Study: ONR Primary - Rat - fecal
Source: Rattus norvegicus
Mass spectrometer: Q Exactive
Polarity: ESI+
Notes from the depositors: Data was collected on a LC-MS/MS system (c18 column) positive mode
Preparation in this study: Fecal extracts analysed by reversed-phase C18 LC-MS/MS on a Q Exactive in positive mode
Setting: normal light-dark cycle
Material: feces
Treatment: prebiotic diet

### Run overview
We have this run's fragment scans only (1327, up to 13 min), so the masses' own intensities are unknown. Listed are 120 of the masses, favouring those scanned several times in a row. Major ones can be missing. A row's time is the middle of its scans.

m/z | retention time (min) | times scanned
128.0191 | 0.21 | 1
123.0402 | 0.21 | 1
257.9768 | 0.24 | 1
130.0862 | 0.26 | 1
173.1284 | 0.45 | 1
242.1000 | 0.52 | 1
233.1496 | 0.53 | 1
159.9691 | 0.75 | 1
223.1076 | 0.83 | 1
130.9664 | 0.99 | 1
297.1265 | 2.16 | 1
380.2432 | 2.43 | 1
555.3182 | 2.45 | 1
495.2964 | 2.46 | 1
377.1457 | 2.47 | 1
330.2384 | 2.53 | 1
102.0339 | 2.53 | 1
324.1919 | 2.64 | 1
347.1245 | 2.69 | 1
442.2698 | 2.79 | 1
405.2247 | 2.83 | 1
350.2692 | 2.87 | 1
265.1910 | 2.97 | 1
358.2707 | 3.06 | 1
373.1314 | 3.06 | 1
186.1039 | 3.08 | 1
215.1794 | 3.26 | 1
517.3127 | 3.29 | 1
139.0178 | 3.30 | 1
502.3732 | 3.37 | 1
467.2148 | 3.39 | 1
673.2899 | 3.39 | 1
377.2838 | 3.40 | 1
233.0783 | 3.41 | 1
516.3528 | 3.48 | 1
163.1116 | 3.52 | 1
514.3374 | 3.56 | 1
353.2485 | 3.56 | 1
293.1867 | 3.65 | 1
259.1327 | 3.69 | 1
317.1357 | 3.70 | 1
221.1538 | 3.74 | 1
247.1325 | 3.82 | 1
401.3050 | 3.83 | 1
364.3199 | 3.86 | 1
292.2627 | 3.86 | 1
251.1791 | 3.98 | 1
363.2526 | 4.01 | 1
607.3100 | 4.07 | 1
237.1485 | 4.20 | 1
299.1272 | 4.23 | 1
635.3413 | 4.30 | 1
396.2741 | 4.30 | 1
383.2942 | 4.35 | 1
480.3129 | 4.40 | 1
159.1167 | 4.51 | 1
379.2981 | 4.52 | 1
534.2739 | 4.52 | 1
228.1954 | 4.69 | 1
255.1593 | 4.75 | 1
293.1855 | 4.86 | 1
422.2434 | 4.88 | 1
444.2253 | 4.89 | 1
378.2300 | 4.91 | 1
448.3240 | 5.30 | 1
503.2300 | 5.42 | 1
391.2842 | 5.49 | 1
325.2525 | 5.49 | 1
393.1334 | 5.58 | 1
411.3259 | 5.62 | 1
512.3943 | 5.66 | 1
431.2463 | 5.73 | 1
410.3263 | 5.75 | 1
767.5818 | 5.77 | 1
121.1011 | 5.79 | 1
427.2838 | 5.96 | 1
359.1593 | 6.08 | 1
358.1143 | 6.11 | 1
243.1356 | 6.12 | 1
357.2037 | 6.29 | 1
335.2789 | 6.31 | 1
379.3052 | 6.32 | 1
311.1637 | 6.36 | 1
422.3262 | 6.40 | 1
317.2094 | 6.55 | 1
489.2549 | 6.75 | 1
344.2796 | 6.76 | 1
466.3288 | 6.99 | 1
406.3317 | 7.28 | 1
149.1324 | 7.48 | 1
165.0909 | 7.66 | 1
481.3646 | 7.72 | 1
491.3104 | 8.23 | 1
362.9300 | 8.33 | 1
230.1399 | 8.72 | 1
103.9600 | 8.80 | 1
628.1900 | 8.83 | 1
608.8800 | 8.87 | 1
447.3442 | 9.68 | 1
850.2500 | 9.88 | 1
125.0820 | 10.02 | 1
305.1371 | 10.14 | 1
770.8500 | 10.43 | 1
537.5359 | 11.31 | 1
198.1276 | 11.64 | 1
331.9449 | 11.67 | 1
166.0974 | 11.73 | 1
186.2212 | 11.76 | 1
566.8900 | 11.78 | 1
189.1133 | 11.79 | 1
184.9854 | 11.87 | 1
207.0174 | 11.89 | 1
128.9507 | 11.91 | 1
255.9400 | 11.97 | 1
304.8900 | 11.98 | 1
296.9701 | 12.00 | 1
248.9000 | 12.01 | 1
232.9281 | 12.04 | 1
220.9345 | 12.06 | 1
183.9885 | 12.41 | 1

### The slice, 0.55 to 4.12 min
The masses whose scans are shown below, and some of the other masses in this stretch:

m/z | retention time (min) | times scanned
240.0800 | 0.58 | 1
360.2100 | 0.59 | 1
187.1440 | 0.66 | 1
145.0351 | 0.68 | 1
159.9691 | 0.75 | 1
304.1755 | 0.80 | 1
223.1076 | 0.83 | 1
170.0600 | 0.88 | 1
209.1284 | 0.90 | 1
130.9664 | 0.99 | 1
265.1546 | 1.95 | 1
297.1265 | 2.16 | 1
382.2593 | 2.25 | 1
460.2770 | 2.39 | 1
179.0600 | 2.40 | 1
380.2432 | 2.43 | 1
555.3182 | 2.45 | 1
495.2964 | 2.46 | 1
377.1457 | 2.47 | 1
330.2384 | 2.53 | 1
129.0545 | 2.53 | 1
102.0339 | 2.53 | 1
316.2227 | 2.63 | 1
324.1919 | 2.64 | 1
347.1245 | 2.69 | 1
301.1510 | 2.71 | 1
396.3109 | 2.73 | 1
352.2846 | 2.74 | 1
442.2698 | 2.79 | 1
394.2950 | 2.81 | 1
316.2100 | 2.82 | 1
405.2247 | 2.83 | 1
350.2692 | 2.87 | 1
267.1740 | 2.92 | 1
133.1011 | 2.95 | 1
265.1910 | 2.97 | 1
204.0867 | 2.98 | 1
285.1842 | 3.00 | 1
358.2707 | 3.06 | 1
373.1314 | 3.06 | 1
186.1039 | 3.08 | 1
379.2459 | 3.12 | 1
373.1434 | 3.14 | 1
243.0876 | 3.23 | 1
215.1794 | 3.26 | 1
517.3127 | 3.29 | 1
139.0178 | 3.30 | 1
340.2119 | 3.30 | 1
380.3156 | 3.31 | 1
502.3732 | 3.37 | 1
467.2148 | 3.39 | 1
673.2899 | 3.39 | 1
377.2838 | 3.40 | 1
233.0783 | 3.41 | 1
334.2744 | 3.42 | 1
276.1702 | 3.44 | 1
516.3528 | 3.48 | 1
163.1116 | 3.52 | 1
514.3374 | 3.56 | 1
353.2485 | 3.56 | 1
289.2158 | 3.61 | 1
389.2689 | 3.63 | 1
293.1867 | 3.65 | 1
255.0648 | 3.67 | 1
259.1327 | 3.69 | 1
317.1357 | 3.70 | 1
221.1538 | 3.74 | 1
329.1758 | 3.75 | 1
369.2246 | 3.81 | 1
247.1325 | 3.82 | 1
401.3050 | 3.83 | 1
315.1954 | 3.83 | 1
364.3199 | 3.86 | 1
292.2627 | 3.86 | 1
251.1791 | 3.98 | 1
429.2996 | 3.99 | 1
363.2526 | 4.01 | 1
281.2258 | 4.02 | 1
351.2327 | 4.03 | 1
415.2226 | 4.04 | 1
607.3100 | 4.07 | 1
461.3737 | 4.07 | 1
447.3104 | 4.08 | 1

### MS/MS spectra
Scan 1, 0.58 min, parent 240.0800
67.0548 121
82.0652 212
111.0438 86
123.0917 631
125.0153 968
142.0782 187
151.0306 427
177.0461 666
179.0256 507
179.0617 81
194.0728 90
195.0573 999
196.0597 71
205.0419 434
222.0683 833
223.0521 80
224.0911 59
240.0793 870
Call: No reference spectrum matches. No confident formula. Small ions: 123.0917 C7H11N2+, 82.0652 C5H8N+, 67.0548 C5H7+.

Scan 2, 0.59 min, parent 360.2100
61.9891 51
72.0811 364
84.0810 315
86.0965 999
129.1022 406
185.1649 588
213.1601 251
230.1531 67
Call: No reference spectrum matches. Candidate ion formulas, none certain: C20H30N3OS+ 0.57. If right, neutral C20H29N3OS, [M+H]+. Assuming C20H30N3OS+: assigned product ions: 185.1649 C10H21N2O+, 129.1022 C6H13N2O+, 86.0965 C5H12N+, 84.0810 C5H10N+, 72.0811 C4H10N+.

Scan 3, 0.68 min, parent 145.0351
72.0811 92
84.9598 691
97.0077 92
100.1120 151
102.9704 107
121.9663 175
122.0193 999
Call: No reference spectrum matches. No confident formula.

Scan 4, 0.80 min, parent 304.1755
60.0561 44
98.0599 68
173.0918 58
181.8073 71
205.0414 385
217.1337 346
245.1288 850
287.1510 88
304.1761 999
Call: [M+H]+ of C15H21N5O2; a weak lead is N=C(N)NCCCC1NC(=O)C(Cc2ccccc2)NC1=O or something close to it. This scan alone may not settle the call. Estimated probability 0.51.
Assigned peaks:
  98.0599 C5H8NO+
  217.1337 C13H17N2O+ (C2H5N3O lost)
  245.1288 C14H17N2O2+ (CH5N3 lost)
  287.1510 C15H19N4O2+ (NH3 lost)
  304.1761 C15H22N5O2+ precursor

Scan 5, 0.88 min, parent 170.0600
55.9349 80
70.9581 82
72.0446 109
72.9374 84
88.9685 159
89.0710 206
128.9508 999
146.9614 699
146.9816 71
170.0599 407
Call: The ion is C11H8NO+. Much of the strong signal is not assigned to this ion.

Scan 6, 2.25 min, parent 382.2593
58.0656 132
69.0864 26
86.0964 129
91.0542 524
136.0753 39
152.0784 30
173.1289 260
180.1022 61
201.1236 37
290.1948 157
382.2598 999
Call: Ion formula probably C21H36NO5+. This scan alone may not settle the call. Estimated probability 0.74.
Assigned peaks:
  58.0656 C3H8N+
  86.0964 C5H12N+
  91.0542 C7H7+
  136.0753 C8H10NO+
  180.1022 C10H14NO2+
  382.2598 C21H36NO5+ precursor

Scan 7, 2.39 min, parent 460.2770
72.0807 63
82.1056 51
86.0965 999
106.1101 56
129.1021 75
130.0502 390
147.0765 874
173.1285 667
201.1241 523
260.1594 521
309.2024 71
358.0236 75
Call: C20H38N5O7+; most likely C20H37N5O7 as [M+H]+. No structure assigned. Estimated probability 0.84.
Assigned peaks:
  72.0807 C4H10N+
  86.0965 C5H12N+
  129.1021 C6H13N2O+
  130.0502 C5H8NO3+
  147.0765 C5H11N2O3+
  173.1285 C8H17N2O2+
  201.1241 C9H17N2O3+
  309.2024 C13H29N2O6+ (C7H9N3O lost)

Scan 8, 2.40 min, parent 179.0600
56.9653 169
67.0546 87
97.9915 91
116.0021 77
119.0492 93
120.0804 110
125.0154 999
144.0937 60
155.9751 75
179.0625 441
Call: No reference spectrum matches. No confident formula. Small ions: 67.0546 C5H7+.

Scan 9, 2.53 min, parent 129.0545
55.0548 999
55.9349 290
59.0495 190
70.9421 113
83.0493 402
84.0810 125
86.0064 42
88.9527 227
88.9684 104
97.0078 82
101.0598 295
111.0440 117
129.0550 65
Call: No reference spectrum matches. No confident formula. Precursor loses H2O to 111.0440, CO to 101.0598, CH2O2 to 83.0493, C2H2O3 to 55.0548. Small ions: 111.0440 C6H7O2+, 101.0598 C5H9O2+, 83.0493 C5H7O+, 59.0495 C3H7O+, 55.0548 C4H7+.

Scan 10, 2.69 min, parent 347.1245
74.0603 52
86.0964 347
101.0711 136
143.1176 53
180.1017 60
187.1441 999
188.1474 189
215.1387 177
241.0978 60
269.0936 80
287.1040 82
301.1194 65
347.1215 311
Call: Ion formula probably C17H19N2O6+.

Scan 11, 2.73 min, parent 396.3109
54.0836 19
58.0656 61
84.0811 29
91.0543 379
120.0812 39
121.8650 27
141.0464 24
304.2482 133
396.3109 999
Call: Ion formula probably C23H42NO4+. Estimated probability 0.79.
Assigned peaks:
  58.0656 C3H8N+
  84.0811 C5H10N+
  91.0543 C7H7+
  120.0812 C8H10N+
  304.2482 C16H34NO4+ (C7H8 lost)
  396.3109 C23H42NO4+ precursor

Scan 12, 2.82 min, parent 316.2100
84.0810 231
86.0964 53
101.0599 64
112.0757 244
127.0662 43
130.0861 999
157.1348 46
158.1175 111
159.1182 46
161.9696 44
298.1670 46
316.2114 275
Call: C16H30NO5+; most likely C16H29NO5 as [M+H]+. No structure assigned. Estimated probability 0.71.
Assigned peaks:
  84.0810 C5H10N+
  86.0964 C5H12N+
  101.0599 C5H9O2+
  112.0757 C6H10NO+
  130.0861 C6H12NO2+ (C10H18O3 lost)
  158.1175 C8H16NO2+ (C8H14O3 lost)
  316.2114 C16H30NO5+ precursor

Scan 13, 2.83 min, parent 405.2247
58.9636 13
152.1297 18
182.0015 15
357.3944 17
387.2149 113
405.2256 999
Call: C21H34NaO6+; most likely C21H34O6 as [M+Na]+. No structure assigned. Estimated probability 0.70.
Assigned peaks:
  387.2149 C21H32NaO5+ (H2O lost)
  405.2256 C21H34NaO6+ precursor
Structure candidates for C21H34O6 [M+Na]+, most likely first:
  Stemphyloxin I, CCC(CO)C1C(C)(O)C(=O)C2CC(C)(O)CC(C)C2C1(C)C(=O)C=CO (0.35)
  Bicycloalternarene B, CC(=CCCC(C)(O)C1CC2=C(CCC(O)C2=O)O1)CCC(O)C(C)(C)O (0.05)
  Bicycloalternarene A, CC(C)=CCCC(C)(O)C(O)CCC(C)(O)C1CC2=C(CCC(O)C2=O)O1 (0.04)
  something else (0.56)

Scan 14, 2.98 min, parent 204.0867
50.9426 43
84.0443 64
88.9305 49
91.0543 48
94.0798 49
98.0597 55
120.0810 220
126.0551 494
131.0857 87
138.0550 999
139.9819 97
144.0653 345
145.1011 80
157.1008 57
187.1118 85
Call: [M+H-H2O]+ of C8H15NO6; probably N-acetylglucosamine, CC(=O)NC1C(O)OC(CO)C(O)C1O or a near isomer. Estimated probability 0.73. Class: Organooxygen compounds.
Assigned peaks:
  84.0443 C4H6NO+ (C4H8O4 lost)
  91.0543 C7H7+
  98.0597 C5H8NO+ (C3H6O4 lost)
  126.0551 C6H8NO2+ (C2H6O3 lost)
  138.0550 C7H8NO2+
  144.0653 C6H10NO3+ (C2H4O2 lost)
Structure candidates for C8H15NO6 [M+H-H2O]+, most likely first:
  N-acetylglucosamine, CC(=O)NC1C(O)OC(CO)C(O)C1O (0.42)
  N-Acetyl-D-Mannosamine, CC(=O)NC(C=O)C(O)C(O)C(O)CO (0.05)
  something else (0.53)

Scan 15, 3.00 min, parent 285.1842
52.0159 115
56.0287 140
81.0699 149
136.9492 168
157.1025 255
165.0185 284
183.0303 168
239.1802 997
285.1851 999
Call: Ion formula probably C19H25O2+. Estimated probability 0.74.
Assigned peaks:
  81.0699 C6H9+
  239.1802 C18H23+ (CH2O2 lost)
  285.1851 C19H25O2+ precursor

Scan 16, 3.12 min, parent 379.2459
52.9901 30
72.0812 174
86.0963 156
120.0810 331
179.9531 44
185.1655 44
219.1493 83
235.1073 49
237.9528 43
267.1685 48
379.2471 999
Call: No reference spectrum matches. No confident formula. Small ions: 120.0810 C8H10N+, 86.0963 C5H12N+, 72.0812 C4H10N+. Possible markers: 120.0810 (phenylalanine immonium), 86.0963 (leucine or isoleucine immonium).

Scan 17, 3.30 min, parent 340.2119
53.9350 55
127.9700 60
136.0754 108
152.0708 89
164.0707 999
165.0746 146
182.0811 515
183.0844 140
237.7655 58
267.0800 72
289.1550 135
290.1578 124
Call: Ion formula probably C18H30NO5+. Estimated probability 0.75.
Assigned peaks:
  136.0754 C8H10NO+
  152.0708 C8H10NO2+ (C10H20O3 lost)
  164.0707 C9H10NO2+ (C9H20O3 lost)
  182.0811 C9H12NO3+ (C9H18O2 lost)
Structure candidates for C18H29NO5 [M+H]+, most likely first:
  CCCCCC(C)OCC1C(C(=O)O)=C(C)NC(C)=C1C(=O)OC (0.13)
  diethyl 2,5-ditert-butyl-1-hydroxypyrrole-3,4-dicarboxylate, CCOC(=O)c1c(C(=O)OCC)c(C(C)(C)C)n(O)c1C(C)(C)C (0.04)
  CC(C)(C)OC(=O)N1CCC(C=CC(=O)OC(=O)C(C)(C)C)CC1 (0.03)
  something else (0.80)

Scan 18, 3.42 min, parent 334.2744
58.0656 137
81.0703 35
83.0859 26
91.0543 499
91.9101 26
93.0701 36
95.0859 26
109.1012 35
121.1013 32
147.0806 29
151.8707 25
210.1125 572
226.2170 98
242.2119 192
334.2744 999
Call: C21H36NO2+; most likely C21H36NO2 as [M]+. No structure assigned. Estimated probability 0.97.
Assigned peaks:
  58.0656 C3H8N+
  81.0703 C6H9+
  83.0859 C6H11+
  91.0543 C7H7+
  93.0701 C7H9+
  95.0859 C7H11+
  109.1012 C8H13+
  121.1013 C9H13+
  147.0806 C10H11O+ (C11H25NO lost)
  226.2170 C14H28NO+ (C7H8O lost)
  242.2119 C14H28NO2+ (C7H8 lost)
  334.2744 C21H36NO2+ precursor
Structure candidates for C21H36NO2 [M]+, most likely first:
  C[N+](C)(CCCCCCCCCCCC(=O)O)Cc1ccccc1 (in silico) (0.22)
  something else (0.78)

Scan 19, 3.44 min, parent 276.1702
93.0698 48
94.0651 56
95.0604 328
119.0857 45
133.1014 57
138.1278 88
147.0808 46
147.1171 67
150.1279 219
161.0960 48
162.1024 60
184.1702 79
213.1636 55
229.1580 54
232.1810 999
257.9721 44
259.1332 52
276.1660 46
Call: The ion is C15H22N3O2+. This scan alone may not settle the call. Estimated probability 0.93.
Assigned peaks:
  93.0698 C7H9+ (C8H13N3O2 lost)
  94.0651 C6H8N+ (C9H14N2O2 lost)
  95.0604 C5H7N2+ (C10H15NO2 lost)
  119.0857 C9H11+ (C6H11N3O2 lost)
  133.1014 C10H13+ (C5H9N3O2 lost)
  138.1278 C9H16N+ (C6H6N2O2 lost)
  147.0808 C10H11O+ (C5H11N3O lost)
  147.1171 C11H15+ (C4H7N3O2 lost)
  150.1279 C10H16N+ (C5H6N2O2 lost)
  161.0960 C11H13O+ (C4H9N3O lost)
  162.1024 C9H12N3+ (C6H10O2 lost)
  232.1810 C14H22N3+ (CO2 lost)
Structure candidates for C15H21N3O2 [M+H]+, most likely first:
  CCCCCc1cccn1C(Cc1cnc[nH]1)C(=O)O (in silico) (0.10)
  something else (0.90)

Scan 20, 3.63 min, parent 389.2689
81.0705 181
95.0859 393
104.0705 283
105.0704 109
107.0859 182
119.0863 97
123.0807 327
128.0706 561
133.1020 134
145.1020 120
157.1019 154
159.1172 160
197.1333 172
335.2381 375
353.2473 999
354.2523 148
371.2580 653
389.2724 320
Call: The ion is C24H37O4+. This scan alone may not settle the call. Estimated probability 0.96.
Assigned peaks:
  81.0705 C6H9+
  95.0859 C7H11+
  105.0704 C8H9+
  107.0859 C8H11+
  119.0863 C9H11+
  123.0807 C8H11O+
  133.1020 C10H13+
  145.1020 C11H13+
  157.1019 C12H13+
  159.1172 C12H15+
  197.1333 C15H17+ (C9H20O4 lost)
  335.2381 C24H31O+ (3 H2O lost)
  353.2473 C24H33O2+ (2 H2O lost)
  371.2580 C24H35O3+ (H2O lost)
  389.2724 C24H37O4+ precursor

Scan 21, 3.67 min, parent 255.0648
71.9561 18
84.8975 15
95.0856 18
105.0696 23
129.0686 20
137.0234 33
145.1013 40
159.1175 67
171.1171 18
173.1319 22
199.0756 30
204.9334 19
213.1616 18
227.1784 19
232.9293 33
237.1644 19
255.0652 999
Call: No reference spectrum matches. No confident formula. Small ions: 95.0856 C7H11+.

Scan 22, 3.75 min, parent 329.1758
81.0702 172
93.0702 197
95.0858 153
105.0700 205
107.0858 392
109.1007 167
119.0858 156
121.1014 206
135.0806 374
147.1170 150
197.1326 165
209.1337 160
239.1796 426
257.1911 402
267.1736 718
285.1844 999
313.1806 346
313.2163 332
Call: Ion formula probably C20H25O4+. Another ion of the same compound would help confirm this. Estimated probability 0.60.
Assigned peaks:
  81.0702 C6H9+
  93.0702 C7H9+
  95.0858 C7H11+
  105.0700 C8H9+
  107.0858 C8H11+
  109.1007 C8H13+
  119.0858 C9H11+
  121.1014 C9H13+
  135.0806 C9H11O+ (C11H14O3 lost)
  147.1170 C11H15+ (C9H10O4 lost)
  197.1326 C15H17+ (C5H8O4 lost)
  239.1796 C18H23+ (C2H2O4 lost)
  257.1911 C18H25O+ (C2O3 lost)
  267.1736 C19H23O+ (CH2O3 lost)
  285.1844 C19H25O2+ (CO2 lost)

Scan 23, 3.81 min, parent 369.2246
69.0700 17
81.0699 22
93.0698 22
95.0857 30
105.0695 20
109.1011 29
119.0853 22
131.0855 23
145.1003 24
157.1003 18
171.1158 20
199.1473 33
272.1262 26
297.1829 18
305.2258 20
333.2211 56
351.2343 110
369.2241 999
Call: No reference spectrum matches. No confident formula. Small ions: 131.0855 C10H11+, 119.0853 C9H11+, 109.1011 C8H13+, 105.0695 C8H9+, 95.0857 C7H11+, 93.0698 C7H9+, 81.0699 C6H9+, 69.0700 C5H9+.

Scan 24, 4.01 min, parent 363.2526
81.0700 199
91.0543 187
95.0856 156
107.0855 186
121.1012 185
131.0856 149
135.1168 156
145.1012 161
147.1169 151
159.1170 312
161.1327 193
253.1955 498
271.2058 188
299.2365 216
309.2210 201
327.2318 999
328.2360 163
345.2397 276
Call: C22H35O4+; most likely C22H34O4 as [M+H]+. No structure assigned. Estimated probability 0.83.
Assigned peaks:
  81.0700 C6H9+
  91.0543 C7H7+
  95.0856 C7H11+
  107.0855 C8H11+
  121.1012 C9H13+
  131.0856 C10H11+
  135.1168 C10H15+
  145.1012 C11H13+
  147.1169 C11H15+
  159.1170 C12H15+
  161.1327 C12H17+
  253.1955 C19H25+
  271.2058 C19H27O+ (C3H8O3 lost)
  299.2365 C21H31O+ (CH2O2 + H2O lost)
  309.2210 C22H29O+ (3 H2O lost)
  327.2318 C22H31O2+ (2 H2O lost)
Structure candidates, most likely first:
  Dinorhyocholic acid, CC(C(=O)O)C1CCC2C3C(O)C(O)C4CC(O)CCC4(C)C3CCC12C as [M+H-H2O]+ (0.12)
  CC1C(=O)OC2CC3C4CCC5CC(O)C(O)CC5(C)C4CCC3(C)C21 as [M+H]+ (0.09)
  CC(C(=O)O)C1CCC2C3CCC4CC(O)CCC4(C)C3C(=O)CC12C as [M+H]+ (0.08)
  Dinoravicholic acid, CC(C(=O)O)C1C(O)CC2C3C(O)CC4CC(O)CCC4(C)C3CCC21C as [M+H-H2O]+ (0.07)
  something else (0.64)

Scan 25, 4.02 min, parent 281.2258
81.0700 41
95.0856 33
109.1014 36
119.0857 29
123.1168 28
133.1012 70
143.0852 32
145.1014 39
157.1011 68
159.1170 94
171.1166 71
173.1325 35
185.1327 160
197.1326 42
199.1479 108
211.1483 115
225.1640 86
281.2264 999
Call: The ion is C21H29+. Estimated probability 1.00.
Assigned peaks:
  81.0700 C6H9+
  95.0856 C7H11+ (C14H18 lost)
  109.1014 C8H13+ (C13H16 lost)
  119.0857 C9H11+ (C12H18 lost)
  123.1168 C9H15+ (C12H14 lost)
  133.1012 C10H13+ (C11H16 lost)
  143.0852 C11H11+ (C10H18 lost)
  145.1014 C11H13+ (C10H16 lost)
  157.1011 C12H13+ (C9H16 lost)
  159.1170 C12H15+ (C9H14 lost)
  171.1166 C13H15+ (C8H14 lost)
  173.1325 C13H17+ (C8H12 lost)
  185.1327 C14H17+ (C7H12 lost)
  197.1326 C15H17+ (C6H12 lost)
  199.1479 C15H19+ (C6H10 lost)
  211.1483 C16H19+ (C5H10 lost)
  225.1640 C17H21+ (C4H8 lost)
  281.2264 C21H29+ precursor

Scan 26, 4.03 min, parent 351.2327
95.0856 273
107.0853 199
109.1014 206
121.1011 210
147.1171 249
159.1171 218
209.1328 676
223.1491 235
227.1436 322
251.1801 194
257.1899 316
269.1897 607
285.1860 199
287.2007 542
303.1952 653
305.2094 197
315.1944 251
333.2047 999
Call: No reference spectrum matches. No confident formula. Small ions: 159.1171 C12H15+, 147.1171 C11H15+, 121.1011 C9H13+, 109.1014 C8H13+, 107.0853 C8H11+, 95.0856 C7H11+.

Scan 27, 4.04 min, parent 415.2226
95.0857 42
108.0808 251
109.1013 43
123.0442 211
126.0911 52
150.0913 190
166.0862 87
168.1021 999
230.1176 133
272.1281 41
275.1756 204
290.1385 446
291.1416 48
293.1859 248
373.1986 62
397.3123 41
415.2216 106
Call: The ion is C23H31N2O5+. Estimated probability 0.93.
Assigned peaks:
  95.0857 C7H11+
  108.0808 C7H10N+
  109.1013 C8H13+
  123.0442 C7H7O2+
  126.0911 C7H12NO+
  150.0913 C9H12NO+
  166.0862 C9H12NO2+
  168.1021 C9H14NO2+
  230.1176 C14H16NO2+ (C9H15NO3 lost)
  272.1281 C16H18NO3+ (C7H13NO2 lost)
  275.1756 C16H23N2O2+ (C7H8O3 lost)
  290.1385 C16H20NO4+ (C7H11NO lost)
  293.1859 C16H25N2O3+ (C7H6O2 lost)
  415.2216 C23H31N2O5+ precursor

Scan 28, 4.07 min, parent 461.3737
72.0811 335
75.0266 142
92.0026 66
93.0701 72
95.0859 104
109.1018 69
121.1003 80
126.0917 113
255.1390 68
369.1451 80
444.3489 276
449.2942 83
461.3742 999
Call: The ion is C28H49N2O3+. Estimated probability 0.92.
Assigned peaks:
  72.0811 C4H10N+
  93.0701 C7H9+
  95.0859 C7H11+
  109.1018 C8H13+
  121.1003 C9H13+
  126.0917 C7H12NO+
  444.3489 C28H46NO3+ (NH3 lost)
  461.3742 C28H49N2O3+ precursor

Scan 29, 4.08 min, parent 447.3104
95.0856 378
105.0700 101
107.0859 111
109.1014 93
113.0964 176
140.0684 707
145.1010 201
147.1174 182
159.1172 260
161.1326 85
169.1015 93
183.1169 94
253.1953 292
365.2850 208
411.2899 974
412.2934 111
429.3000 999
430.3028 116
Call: The ion is C27H43O5+. Estimated probability 1.00.
Assigned peaks:
  95.0856 C7H11+
  105.0700 C8H9+
  107.0859 C8H11+
  109.1014 C8H13+
  113.0964 C7H13O+
  145.1010 C11H13+
  147.1174 C11H15+
  159.1172 C12H15+
  161.1326 C12H17+
  169.1015 C13H13+
  183.1169 C14H15+
  253.1953 C19H25+ (C8H18O5 lost)
  365.2850 C26H37O+
  411.2899 C27H39O3+ (2 H2O lost)
  429.3000 C27H41O4+ (H2O lost)

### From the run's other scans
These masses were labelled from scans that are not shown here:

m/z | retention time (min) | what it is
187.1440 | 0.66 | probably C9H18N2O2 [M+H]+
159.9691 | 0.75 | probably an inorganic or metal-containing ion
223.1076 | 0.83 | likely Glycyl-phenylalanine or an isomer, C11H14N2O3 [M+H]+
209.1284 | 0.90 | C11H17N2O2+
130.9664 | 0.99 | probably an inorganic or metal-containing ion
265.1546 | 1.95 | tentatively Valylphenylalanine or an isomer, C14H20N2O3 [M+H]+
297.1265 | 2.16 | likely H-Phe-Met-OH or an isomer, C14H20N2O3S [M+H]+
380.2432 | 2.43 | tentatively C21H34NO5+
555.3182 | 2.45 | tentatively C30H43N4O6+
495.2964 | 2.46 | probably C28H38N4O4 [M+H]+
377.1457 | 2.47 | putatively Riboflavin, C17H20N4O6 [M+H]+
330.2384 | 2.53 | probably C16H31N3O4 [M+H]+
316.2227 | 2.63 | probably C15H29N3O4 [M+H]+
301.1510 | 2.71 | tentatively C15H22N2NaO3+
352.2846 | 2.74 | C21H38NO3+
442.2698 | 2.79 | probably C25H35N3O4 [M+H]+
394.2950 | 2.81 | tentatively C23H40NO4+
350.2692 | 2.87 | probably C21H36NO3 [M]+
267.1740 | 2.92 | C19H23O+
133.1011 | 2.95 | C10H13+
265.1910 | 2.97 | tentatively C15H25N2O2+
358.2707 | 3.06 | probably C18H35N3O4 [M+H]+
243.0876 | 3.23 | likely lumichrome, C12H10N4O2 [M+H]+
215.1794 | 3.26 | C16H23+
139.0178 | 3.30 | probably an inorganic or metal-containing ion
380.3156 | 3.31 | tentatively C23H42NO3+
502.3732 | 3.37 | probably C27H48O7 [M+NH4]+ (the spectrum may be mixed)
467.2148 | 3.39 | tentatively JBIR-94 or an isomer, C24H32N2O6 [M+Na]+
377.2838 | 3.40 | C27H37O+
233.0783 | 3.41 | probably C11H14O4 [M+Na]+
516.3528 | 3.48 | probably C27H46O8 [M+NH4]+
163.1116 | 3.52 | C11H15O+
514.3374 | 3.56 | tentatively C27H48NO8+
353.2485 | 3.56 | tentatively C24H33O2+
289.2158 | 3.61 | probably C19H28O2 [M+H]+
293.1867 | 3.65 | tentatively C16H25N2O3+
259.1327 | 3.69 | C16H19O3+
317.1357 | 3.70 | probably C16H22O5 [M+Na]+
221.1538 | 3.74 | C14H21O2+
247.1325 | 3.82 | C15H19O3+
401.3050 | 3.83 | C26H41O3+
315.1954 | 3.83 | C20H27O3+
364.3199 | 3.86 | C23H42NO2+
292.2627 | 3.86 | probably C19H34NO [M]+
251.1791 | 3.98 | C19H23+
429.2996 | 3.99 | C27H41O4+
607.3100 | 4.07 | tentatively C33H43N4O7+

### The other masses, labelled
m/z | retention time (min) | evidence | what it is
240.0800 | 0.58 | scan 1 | not assigned
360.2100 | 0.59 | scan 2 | not assigned
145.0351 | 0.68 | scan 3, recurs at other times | not assigned (perhaps background, or a peak's tail)
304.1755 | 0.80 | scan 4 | tentatively N=C(N)NCCCC1NC(=O)C(Cc2ccccc2)NC1=O or an isomer, C15H21N5O2 [M+H]+
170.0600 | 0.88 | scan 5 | probably C11H8NO+ (the spectrum may be mixed)
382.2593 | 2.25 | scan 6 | tentatively C21H36NO5+
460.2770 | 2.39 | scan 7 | probably C20H37N5O7 [M+H]+
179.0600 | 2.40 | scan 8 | not assigned
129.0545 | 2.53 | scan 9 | not assigned
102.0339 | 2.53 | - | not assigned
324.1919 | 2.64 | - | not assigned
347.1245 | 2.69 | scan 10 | tentatively C17H19N2O6+
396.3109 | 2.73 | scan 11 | tentatively C23H42NO4+
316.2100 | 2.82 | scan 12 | probably C16H29NO5 [M+H]+
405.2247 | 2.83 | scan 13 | probably C21H34O6 [M+Na]+
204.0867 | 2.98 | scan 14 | likely N-acetylglucosamine or an isomer, C8H15NO6 [M+H-H2O]+
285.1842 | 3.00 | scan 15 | tentatively C19H25O2+
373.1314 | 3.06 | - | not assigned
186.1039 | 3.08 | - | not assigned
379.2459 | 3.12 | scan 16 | not assigned
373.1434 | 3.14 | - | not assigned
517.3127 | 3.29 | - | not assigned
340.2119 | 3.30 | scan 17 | tentatively C18H30NO5+
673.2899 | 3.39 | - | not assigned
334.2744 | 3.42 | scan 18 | probably C21H36NO2 [M]+
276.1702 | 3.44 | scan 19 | probably C15H22N3O2+
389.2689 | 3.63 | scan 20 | probably C24H37O4+
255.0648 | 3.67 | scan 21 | not assigned
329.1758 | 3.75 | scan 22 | tentatively C20H25O4+
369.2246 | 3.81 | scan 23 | not assigned
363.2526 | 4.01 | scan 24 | probably C22H34O4 [M+H]+
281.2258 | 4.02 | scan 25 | C21H29+
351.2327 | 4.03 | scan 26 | not assigned
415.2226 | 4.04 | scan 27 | C23H31N2O5+
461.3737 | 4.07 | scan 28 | C28H49N2O3+
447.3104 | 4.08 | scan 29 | C27H43O5+